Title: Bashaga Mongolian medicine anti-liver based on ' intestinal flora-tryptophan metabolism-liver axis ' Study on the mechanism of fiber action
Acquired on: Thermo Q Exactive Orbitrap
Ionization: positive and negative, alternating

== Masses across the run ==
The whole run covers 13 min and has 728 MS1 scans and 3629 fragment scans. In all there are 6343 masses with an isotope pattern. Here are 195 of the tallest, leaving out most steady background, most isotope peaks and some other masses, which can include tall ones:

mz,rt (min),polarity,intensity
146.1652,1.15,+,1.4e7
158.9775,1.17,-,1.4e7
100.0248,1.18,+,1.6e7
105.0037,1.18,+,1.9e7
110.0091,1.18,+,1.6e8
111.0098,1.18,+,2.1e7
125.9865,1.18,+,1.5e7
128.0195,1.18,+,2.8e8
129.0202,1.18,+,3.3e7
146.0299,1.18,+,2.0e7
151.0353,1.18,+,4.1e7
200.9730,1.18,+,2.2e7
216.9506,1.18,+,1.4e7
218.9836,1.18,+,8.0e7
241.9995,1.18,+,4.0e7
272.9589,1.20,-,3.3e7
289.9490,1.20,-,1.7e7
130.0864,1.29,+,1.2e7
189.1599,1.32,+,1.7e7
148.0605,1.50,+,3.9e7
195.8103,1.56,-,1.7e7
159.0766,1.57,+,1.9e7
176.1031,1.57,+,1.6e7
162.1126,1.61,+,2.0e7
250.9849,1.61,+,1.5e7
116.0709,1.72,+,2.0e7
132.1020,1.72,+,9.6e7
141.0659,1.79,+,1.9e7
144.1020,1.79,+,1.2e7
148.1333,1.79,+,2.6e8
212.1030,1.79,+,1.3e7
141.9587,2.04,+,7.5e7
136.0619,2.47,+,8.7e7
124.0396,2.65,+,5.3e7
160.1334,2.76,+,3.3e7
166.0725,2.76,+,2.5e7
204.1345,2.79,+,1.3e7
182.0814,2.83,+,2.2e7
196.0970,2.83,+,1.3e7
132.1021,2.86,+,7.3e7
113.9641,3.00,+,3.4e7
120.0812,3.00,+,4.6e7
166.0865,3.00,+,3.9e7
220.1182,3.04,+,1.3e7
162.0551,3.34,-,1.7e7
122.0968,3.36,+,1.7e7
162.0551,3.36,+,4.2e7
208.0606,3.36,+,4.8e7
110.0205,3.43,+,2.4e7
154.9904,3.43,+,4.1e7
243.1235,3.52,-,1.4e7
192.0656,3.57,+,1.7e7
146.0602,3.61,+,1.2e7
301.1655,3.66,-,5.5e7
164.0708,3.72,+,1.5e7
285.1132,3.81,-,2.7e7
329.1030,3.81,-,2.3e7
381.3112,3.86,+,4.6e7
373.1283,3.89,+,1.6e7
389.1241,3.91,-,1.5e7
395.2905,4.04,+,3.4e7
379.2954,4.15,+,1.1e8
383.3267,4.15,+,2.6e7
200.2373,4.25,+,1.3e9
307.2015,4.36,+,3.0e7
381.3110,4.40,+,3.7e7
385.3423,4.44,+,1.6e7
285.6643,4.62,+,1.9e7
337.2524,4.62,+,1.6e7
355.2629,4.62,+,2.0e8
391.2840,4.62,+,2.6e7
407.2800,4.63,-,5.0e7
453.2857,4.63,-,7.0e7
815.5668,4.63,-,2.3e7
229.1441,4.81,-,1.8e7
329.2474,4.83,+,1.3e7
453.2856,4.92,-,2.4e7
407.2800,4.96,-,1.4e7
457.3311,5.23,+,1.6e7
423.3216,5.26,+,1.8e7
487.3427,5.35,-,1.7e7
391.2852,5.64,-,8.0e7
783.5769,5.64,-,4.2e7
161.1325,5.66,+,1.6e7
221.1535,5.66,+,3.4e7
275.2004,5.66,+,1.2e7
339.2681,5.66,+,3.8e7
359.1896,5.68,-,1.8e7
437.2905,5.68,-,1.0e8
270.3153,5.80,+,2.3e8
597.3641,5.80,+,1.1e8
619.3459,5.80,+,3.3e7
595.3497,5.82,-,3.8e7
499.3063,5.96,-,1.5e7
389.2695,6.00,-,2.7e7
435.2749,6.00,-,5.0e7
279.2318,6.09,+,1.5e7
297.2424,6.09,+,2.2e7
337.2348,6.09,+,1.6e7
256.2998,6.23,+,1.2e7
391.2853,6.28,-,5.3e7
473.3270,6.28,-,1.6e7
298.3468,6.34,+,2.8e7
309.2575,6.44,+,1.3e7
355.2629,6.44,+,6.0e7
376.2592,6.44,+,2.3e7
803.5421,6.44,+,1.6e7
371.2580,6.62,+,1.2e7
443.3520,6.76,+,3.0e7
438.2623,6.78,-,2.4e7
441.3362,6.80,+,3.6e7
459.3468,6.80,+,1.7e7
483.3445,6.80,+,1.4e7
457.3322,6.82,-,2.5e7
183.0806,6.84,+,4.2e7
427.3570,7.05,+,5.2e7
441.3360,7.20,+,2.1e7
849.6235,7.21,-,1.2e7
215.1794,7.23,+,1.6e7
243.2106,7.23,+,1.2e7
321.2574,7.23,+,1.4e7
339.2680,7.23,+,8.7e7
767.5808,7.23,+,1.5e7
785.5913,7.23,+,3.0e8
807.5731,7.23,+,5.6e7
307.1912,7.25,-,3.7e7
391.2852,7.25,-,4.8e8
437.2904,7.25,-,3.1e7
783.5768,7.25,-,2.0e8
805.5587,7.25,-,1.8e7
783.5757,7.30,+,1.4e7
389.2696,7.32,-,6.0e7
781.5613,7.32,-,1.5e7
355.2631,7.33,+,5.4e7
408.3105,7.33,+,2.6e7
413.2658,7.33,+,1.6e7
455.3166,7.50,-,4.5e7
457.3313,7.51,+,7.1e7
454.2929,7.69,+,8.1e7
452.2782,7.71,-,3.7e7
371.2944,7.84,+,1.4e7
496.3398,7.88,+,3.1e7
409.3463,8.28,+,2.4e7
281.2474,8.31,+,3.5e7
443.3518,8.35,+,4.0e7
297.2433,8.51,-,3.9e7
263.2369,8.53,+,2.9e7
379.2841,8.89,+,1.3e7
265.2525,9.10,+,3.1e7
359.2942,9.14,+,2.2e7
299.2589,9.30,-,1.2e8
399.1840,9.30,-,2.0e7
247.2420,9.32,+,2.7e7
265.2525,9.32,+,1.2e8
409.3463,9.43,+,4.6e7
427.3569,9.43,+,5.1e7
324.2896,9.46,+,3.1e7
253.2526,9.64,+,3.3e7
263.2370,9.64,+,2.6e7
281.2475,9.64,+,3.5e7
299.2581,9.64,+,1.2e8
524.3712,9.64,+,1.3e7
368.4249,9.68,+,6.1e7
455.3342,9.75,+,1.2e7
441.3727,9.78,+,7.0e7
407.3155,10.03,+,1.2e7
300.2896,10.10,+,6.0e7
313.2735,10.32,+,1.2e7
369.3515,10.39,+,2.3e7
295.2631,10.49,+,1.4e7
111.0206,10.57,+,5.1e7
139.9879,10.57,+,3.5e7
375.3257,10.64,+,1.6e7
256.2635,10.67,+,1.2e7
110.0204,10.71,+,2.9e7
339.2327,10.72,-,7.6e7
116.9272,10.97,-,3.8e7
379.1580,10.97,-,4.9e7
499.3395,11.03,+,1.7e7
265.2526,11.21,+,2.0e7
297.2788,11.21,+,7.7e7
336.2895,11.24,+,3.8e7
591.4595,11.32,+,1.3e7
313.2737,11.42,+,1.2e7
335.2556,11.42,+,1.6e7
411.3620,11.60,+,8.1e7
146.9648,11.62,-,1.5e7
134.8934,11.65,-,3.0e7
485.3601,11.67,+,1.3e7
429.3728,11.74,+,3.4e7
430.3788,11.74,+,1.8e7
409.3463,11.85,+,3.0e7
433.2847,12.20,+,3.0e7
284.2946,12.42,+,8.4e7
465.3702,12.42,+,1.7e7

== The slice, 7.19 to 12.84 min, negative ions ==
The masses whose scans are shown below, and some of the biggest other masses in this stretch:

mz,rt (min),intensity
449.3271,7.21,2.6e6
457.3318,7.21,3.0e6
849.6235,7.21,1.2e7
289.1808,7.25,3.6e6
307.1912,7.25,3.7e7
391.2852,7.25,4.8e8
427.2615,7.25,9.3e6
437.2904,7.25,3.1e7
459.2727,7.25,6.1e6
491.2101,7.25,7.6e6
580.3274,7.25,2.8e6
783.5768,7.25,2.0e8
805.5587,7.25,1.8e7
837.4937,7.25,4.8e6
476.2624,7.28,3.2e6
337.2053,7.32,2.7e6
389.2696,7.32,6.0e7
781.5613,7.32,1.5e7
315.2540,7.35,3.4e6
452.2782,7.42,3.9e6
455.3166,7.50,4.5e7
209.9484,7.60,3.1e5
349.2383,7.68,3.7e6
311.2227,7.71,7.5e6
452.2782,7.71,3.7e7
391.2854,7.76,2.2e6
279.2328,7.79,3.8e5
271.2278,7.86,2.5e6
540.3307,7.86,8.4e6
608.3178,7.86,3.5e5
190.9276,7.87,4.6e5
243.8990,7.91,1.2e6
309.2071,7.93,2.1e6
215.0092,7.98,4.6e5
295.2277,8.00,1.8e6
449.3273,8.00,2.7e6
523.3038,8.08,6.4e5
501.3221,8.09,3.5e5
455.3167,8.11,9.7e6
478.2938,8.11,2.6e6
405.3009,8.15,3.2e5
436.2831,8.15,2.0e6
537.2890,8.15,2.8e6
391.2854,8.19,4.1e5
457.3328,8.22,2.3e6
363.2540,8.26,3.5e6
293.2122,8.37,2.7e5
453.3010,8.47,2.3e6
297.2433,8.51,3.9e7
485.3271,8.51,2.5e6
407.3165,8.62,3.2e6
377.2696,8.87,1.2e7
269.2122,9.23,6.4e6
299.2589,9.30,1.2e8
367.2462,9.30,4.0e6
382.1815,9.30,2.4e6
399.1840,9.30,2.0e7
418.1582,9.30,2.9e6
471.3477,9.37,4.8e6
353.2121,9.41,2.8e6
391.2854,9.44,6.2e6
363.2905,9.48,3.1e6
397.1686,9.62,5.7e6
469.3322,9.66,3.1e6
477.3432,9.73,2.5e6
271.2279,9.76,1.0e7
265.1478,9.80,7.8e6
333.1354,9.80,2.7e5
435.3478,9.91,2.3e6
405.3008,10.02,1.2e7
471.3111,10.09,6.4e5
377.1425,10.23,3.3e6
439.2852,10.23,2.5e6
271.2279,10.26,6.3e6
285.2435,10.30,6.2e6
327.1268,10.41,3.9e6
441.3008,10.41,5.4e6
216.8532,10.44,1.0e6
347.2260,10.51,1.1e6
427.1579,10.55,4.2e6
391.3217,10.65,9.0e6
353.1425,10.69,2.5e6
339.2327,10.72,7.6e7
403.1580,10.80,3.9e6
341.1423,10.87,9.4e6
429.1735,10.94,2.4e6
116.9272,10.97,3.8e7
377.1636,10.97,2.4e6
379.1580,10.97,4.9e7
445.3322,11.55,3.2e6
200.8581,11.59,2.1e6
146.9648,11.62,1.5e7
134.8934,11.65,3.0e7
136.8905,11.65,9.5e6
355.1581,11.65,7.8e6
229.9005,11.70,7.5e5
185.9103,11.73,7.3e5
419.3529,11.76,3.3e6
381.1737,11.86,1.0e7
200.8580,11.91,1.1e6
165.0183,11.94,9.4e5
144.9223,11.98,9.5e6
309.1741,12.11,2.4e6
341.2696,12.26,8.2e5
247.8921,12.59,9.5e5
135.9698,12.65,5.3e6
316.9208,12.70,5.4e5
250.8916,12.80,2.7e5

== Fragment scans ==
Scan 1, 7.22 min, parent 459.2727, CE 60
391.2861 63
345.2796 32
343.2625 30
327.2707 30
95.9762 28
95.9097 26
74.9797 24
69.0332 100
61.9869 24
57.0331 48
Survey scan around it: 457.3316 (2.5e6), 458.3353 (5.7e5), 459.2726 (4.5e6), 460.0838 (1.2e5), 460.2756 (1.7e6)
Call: Composition C25H40NaO6-; not identified further. This ion alone may not settle the call.
Fragment ions:
  391.2861 C24H39O4- (CHNaO2 lost)
  345.2796 C21H38NaO2-
  343.2625 C21H36NaO2-
  327.2707 C23H35O-
  69.0332 C2H6NaO-

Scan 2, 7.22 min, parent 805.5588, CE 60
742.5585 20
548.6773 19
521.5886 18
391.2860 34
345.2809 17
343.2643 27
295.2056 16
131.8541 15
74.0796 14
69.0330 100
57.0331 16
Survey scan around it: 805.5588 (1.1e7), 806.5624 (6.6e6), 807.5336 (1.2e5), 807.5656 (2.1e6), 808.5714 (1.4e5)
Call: Composition C48H78NaO8-; not identified further. This ion alone may not settle the call.
Fragment ions:
  345.2809 C23H37O2-
  343.2643 C21H36NaO2-
  295.2056 C19H28NaO-
  69.0330 C2H6NaO-

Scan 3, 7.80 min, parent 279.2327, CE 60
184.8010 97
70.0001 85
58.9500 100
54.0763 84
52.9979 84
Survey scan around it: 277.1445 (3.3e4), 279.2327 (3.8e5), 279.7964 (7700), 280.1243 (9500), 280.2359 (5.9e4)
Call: Best ion formula, uncertain: C18H31O2-. Some main peaks are unassigned, so the spectrum may be mixed.

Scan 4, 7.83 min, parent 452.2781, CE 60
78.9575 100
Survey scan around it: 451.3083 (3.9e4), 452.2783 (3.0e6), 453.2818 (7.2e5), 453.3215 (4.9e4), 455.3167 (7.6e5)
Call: Best ion formula, uncertain: C21H43NO7P-. Some main peaks are unassigned, so the spectrum may be mixed.

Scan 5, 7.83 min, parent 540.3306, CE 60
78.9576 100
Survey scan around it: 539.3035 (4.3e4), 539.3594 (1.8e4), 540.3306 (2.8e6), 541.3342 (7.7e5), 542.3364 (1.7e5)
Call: Best ion formula, uncertain: C25H51NO9P-.

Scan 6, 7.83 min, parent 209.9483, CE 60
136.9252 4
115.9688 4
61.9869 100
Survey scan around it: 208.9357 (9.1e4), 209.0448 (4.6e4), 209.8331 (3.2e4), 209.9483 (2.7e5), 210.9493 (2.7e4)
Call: Likely inorganic or metal-containing ion.

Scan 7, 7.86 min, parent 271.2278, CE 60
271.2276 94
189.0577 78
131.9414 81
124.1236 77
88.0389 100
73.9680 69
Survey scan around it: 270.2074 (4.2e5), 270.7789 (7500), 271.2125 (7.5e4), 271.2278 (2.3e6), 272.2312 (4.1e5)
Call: Best ion formula, uncertain: C16H31O3-. Some main peaks are unassigned, so the spectrum may be mixed.

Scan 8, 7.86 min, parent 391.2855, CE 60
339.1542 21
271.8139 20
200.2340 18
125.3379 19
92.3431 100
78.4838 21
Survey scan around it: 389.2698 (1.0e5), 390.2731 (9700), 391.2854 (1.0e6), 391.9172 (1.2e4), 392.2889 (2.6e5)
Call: Best ion formula, uncertain: C24H39O4-. Some main peaks are unassigned, so the spectrum may be mixed.

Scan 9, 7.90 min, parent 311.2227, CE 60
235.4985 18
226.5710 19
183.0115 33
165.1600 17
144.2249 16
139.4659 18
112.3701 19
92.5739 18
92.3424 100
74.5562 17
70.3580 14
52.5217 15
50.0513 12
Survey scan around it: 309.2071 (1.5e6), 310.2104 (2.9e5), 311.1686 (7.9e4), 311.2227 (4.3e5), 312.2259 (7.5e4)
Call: Best ion formula, uncertain: C18H31O4-. Some main peaks are unassigned, so the spectrum may be mixed.

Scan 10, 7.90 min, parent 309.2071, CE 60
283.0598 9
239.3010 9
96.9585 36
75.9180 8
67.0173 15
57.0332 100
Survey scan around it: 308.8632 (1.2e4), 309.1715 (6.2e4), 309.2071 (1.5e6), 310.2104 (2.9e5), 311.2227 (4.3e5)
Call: Best ion formula, uncertain: C18H29O4-. A better scan would help confirm this.

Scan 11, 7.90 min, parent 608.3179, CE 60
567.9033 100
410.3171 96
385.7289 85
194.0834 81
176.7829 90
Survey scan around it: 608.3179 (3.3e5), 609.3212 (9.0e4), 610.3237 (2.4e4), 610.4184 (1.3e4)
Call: Best ion formula, uncertain: C26H52NNaO11P-. This ion alone may not settle the call. Some main peaks are unassigned, so the spectrum may be mixed.

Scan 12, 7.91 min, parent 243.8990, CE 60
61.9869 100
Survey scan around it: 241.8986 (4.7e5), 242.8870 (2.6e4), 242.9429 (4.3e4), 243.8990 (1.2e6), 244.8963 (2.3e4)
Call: Likely inorganic or metal-containing ion.

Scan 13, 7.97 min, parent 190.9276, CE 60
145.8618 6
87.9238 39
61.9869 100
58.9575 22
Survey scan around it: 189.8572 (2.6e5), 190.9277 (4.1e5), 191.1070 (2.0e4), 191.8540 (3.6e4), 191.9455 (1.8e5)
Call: Likely inorganic or metal-containing ion.

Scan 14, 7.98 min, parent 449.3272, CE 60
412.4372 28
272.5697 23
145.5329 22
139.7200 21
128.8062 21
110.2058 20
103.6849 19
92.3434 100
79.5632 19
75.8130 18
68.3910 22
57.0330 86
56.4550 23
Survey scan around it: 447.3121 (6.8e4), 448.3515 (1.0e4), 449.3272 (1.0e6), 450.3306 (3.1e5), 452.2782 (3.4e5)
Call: Best ion formula, uncertain: C27H45O5-. A better scan would help confirm this. Some main peaks are unassigned, so the spectrum may be mixed.

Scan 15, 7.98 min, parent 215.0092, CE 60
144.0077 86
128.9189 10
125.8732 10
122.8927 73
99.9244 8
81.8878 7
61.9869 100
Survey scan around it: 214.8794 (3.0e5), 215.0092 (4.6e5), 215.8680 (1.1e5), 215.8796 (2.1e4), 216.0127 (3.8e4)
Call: Likely inorganic or metal-containing ion.

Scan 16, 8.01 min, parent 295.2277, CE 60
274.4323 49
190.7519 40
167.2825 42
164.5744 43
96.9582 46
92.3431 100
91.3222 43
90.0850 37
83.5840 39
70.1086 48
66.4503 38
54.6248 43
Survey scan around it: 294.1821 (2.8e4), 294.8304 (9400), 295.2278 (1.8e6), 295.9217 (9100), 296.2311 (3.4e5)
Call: Best ion formula, uncertain: C18H31O3-. A better scan would help confirm this. Some main peaks are unassigned, so the spectrum may be mixed.

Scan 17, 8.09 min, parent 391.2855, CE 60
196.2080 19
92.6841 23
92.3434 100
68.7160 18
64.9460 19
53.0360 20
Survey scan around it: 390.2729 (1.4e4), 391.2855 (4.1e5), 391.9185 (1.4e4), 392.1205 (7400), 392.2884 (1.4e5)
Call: Best ion formula, uncertain: C24H39O4-. Some main peaks are unassigned, so the spectrum may be mixed.

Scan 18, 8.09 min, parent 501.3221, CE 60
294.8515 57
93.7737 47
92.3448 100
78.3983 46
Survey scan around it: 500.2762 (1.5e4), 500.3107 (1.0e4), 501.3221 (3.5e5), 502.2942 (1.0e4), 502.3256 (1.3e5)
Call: Best ion formula, uncertain: C30H45O6-. This ion alone may not settle the call. Some main peaks are unassigned, so the spectrum may be mixed.

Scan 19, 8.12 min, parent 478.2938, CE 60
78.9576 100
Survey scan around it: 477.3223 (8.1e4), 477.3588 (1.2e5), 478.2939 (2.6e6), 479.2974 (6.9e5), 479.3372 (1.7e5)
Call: Best ion formula, uncertain: C23H45NO7P-.

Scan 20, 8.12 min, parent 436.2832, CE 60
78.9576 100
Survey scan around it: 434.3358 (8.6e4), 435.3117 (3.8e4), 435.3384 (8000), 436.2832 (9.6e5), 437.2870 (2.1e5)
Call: Best ion formula, uncertain: C21H43NO6P-. Some main peaks are unassigned, so the spectrum may be mixed.

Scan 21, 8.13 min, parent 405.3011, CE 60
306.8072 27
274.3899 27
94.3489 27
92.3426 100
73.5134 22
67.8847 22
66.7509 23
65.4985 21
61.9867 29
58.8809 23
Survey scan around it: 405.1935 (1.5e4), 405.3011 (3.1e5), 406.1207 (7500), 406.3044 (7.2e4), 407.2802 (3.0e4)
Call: Best ion formula, uncertain: C25H41O4-. Some main peaks are unassigned, so the spectrum may be mixed.

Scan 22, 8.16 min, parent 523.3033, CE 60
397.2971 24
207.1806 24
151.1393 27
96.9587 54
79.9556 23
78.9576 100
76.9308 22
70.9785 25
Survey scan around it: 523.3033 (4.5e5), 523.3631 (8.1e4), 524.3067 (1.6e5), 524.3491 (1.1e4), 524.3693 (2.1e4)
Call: Best ion formula, uncertain: C25H48O9P-. A better scan would help confirm this. Some main peaks are unassigned, so the spectrum may be mixed.

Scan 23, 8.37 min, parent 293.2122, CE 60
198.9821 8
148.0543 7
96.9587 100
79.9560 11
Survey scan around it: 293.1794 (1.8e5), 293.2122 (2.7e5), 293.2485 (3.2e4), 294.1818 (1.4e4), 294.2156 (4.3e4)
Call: Best ion formula, uncertain: C18H29O3-. Some main peaks are unassigned, so the spectrum may be mixed.

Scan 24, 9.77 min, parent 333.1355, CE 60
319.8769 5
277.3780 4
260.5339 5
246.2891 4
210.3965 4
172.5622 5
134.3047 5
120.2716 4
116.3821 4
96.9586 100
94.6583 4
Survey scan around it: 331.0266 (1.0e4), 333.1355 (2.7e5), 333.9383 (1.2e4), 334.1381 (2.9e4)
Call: Best ion formula, uncertain: C13H26NaO6S-. This ion alone may not settle the call. Some main peaks are unassigned, so the spectrum may be mixed.

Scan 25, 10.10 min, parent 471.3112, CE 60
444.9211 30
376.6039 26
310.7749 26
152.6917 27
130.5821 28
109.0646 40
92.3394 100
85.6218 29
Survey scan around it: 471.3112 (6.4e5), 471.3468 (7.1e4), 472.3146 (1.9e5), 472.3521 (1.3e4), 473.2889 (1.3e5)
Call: Best ion formula, uncertain: C29H43O5-. Some main peaks are unassigned, so the spectrum may be mixed.

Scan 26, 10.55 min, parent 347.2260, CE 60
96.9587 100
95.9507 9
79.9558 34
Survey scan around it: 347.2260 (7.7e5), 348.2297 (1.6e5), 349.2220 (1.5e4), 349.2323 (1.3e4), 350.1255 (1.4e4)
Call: Best ion formula, uncertain: C18H35O4S-. This ion alone may not settle the call.

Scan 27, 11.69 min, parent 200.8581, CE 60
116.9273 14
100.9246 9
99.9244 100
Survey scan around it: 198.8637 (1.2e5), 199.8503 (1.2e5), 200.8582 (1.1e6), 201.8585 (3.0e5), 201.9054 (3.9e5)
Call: Likely inorganic or metal-containing ion.

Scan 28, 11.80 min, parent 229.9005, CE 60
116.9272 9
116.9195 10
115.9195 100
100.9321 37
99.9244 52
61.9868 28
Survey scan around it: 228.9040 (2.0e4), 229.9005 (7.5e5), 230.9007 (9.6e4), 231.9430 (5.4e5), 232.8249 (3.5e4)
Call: Likely inorganic or metal-containing ion.

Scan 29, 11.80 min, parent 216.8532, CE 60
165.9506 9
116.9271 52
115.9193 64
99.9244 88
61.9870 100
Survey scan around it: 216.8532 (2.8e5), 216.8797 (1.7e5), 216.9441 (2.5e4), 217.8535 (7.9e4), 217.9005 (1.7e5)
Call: Likely inorganic or metal-containing ion.

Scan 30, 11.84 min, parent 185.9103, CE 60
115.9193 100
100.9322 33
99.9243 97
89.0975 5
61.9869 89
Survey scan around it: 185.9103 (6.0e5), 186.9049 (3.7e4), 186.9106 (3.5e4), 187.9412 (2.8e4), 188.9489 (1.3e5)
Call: Likely inorganic or metal-containing ion.

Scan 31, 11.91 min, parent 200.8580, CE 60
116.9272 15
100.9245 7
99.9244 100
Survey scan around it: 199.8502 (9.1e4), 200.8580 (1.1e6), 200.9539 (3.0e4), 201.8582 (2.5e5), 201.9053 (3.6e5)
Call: Likely inorganic or metal-containing ion.

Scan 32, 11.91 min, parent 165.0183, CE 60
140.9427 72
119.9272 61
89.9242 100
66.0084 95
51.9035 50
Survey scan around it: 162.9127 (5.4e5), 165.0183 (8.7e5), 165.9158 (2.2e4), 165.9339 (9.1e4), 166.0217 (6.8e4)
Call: Likely inorganic or metal-containing ion.

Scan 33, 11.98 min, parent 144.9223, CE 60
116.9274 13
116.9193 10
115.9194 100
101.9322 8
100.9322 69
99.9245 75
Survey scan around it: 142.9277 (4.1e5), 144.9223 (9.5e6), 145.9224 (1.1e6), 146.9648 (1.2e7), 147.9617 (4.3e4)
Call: Likely inorganic or metal-containing ion.

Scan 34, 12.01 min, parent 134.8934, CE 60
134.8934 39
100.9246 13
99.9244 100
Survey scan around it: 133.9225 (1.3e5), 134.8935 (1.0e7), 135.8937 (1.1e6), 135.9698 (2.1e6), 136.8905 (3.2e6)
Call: Likely inorganic or metal-containing ion. A better scan would help confirm this.

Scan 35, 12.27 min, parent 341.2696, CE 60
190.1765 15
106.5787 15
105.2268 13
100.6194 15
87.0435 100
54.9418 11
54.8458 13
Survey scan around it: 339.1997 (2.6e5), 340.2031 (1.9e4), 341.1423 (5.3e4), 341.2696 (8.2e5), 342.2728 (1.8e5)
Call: Composition C20H37O4-; not identified further. Some main peaks are unassigned, so the spectrum may be mixed.

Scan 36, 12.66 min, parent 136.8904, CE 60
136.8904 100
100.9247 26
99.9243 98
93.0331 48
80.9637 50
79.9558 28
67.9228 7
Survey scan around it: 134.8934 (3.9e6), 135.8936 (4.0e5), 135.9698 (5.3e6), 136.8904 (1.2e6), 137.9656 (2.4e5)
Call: Likely inorganic or metal-containing ion.

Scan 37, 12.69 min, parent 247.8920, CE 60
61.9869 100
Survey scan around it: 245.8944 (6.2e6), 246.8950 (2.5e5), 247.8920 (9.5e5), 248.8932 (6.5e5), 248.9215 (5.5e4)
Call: Likely inorganic or metal-containing ion. A better scan would help confirm this.

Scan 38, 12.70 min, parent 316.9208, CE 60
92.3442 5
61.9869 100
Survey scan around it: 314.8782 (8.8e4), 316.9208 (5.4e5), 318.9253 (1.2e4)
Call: Best ion formula, uncertain: C7H8ClO6P2S-. Some main peaks are unassigned, so the spectrum may be mixed.

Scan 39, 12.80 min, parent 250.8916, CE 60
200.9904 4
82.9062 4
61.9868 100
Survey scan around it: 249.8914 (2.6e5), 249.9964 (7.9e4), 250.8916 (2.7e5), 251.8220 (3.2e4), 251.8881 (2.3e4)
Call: Likely inorganic or metal-containing ion.

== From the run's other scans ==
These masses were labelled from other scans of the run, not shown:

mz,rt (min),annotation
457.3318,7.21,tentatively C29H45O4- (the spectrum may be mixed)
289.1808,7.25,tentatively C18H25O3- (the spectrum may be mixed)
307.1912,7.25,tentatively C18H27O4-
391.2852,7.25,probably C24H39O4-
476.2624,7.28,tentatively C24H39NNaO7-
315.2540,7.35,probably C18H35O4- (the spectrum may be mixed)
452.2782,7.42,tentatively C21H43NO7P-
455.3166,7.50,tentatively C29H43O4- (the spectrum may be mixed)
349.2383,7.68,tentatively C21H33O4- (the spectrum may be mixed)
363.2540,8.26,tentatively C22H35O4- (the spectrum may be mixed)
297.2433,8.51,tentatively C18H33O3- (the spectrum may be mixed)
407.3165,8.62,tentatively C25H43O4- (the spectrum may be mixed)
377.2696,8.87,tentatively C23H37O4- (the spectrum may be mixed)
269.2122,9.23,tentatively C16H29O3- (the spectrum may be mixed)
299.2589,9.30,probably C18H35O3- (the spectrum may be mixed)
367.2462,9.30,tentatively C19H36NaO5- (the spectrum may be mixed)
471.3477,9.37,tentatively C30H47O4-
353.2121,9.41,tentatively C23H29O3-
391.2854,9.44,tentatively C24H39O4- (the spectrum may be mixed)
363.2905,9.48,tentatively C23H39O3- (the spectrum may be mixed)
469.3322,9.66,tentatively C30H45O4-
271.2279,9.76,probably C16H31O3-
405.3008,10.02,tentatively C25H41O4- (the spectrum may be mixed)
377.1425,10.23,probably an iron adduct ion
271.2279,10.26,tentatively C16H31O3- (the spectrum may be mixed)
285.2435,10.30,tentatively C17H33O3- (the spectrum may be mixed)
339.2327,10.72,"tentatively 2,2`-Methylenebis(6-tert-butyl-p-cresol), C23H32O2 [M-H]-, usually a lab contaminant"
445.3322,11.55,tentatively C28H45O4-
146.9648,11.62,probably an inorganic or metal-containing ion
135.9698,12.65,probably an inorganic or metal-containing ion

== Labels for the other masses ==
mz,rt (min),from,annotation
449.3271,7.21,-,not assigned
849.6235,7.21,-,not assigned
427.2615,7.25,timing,probably [M+Cl]- of the molecule that gives 391.2852 (C24H40O4)
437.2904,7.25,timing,probably [M+HCOO]- of the molecule that gives 391.2852 (C24H40O4)
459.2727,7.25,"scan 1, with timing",probably [M-H+HCOONa]- of the molecule that gives 391.2852 (C24H40O4)
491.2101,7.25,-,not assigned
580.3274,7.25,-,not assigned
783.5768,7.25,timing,probably [2M-H]- of the molecule that gives 391.2852 (C24H40O4)
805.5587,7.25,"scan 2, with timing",probably [2M+Na-2H]- of the molecule that gives 391.2852 (C24H40O4)
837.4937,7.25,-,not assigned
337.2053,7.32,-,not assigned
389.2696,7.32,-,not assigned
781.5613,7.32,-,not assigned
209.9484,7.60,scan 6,probably an inorganic or metal-containing ion
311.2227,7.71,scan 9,tentatively C18H31O4- (the spectrum may be mixed)
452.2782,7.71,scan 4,tentatively C21H43NO7P- (the spectrum may be mixed)
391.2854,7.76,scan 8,tentatively C24H39O4- (the spectrum may be mixed)
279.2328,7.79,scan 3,tentatively C18H31O2- (the spectrum may be mixed)
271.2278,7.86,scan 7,tentatively C16H31O3- (the spectrum may be mixed)
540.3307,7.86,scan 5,tentatively C25H51NO9P-
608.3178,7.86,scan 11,tentatively C26H52NNaO11P- (the spectrum may be mixed)
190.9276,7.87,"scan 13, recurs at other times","probably an inorganic or metal-containing ion (perhaps background, or a peak's tail)"
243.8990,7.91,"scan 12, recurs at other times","probably an inorganic or metal-containing ion (perhaps background, or a peak's tail)"
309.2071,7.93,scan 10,tentatively C18H29O4-
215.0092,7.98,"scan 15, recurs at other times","probably an inorganic or metal-containing ion (perhaps background, or a peak's tail)"
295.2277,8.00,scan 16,tentatively C18H31O3- (the spectrum may be mixed)
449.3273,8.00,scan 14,tentatively C27H45O5- (the spectrum may be mixed)
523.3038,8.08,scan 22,tentatively C25H48O9P- (the spectrum may be mixed)
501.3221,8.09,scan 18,tentatively C30H45O6- (the spectrum may be mixed)
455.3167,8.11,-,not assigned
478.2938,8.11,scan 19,tentatively C23H45NO7P-
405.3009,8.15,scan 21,tentatively C25H41O4- (the spectrum may be mixed)
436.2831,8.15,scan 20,tentatively C21H43NO6P- (the spectrum may be mixed)
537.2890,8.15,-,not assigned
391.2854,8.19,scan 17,tentatively C24H39O4- (the spectrum may be mixed)
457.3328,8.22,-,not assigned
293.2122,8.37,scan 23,tentatively C18H29O3- (the spectrum may be mixed)
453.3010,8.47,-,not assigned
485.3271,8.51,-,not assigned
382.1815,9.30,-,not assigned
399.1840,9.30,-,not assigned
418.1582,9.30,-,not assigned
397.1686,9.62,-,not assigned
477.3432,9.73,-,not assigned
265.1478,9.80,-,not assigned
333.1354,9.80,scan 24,tentatively C13H26NaO6S- (the spectrum may be mixed)
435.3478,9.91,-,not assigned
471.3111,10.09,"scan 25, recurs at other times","tentatively C29H43O5- (the spectrum may be mixed) (perhaps background, or a peak's tail)"
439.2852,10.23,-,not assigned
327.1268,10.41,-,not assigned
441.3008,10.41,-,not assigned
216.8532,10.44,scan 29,probably an inorganic or metal-containing ion
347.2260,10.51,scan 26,tentatively C18H35O4S-
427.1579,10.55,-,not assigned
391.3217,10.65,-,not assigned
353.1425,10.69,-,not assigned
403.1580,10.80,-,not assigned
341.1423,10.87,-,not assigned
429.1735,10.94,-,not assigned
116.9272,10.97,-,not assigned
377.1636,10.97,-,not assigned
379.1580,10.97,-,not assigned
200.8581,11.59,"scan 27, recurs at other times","probably an inorganic or metal-containing ion (perhaps background, or a peak's tail)"
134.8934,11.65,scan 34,probably an inorganic or metal-containing ion
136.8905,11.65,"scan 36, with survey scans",probably an isotope peak of 134.8934
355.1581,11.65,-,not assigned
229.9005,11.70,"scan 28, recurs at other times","probably an inorganic or metal-containing ion (perhaps background, or a peak's tail)"
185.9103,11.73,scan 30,probably an inorganic or metal-containing ion
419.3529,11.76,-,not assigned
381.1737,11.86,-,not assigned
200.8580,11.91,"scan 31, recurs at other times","probably an inorganic or metal-containing ion (perhaps background, or a peak's tail)"
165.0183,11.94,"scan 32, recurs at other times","probably an inorganic or metal-containing ion (perhaps background, or a peak's tail)"
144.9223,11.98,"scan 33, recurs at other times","probably an inorganic or metal-containing ion (perhaps background, or a peak's tail)"
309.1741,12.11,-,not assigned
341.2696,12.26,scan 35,probably C20H37O4- (the spectrum may be mixed)
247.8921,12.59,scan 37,probably an inorganic or metal-containing ion
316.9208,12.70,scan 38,tentatively C7H8ClO6P2S- (the spectrum may be mixed)
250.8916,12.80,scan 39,probably an inorganic or metal-containing ion

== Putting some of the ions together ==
- At 7.25 min, 6 masses probably come from one molecule, C24H40O4: 391.2852 [M-H]-, 437.2904 [M+HCOO]-, 427.2615 [M+Cl]-, 459.2727 [M-H+HCOONa]-, 783.5768 [2M-H]- and 805.5587 [2M+Na-2H]-.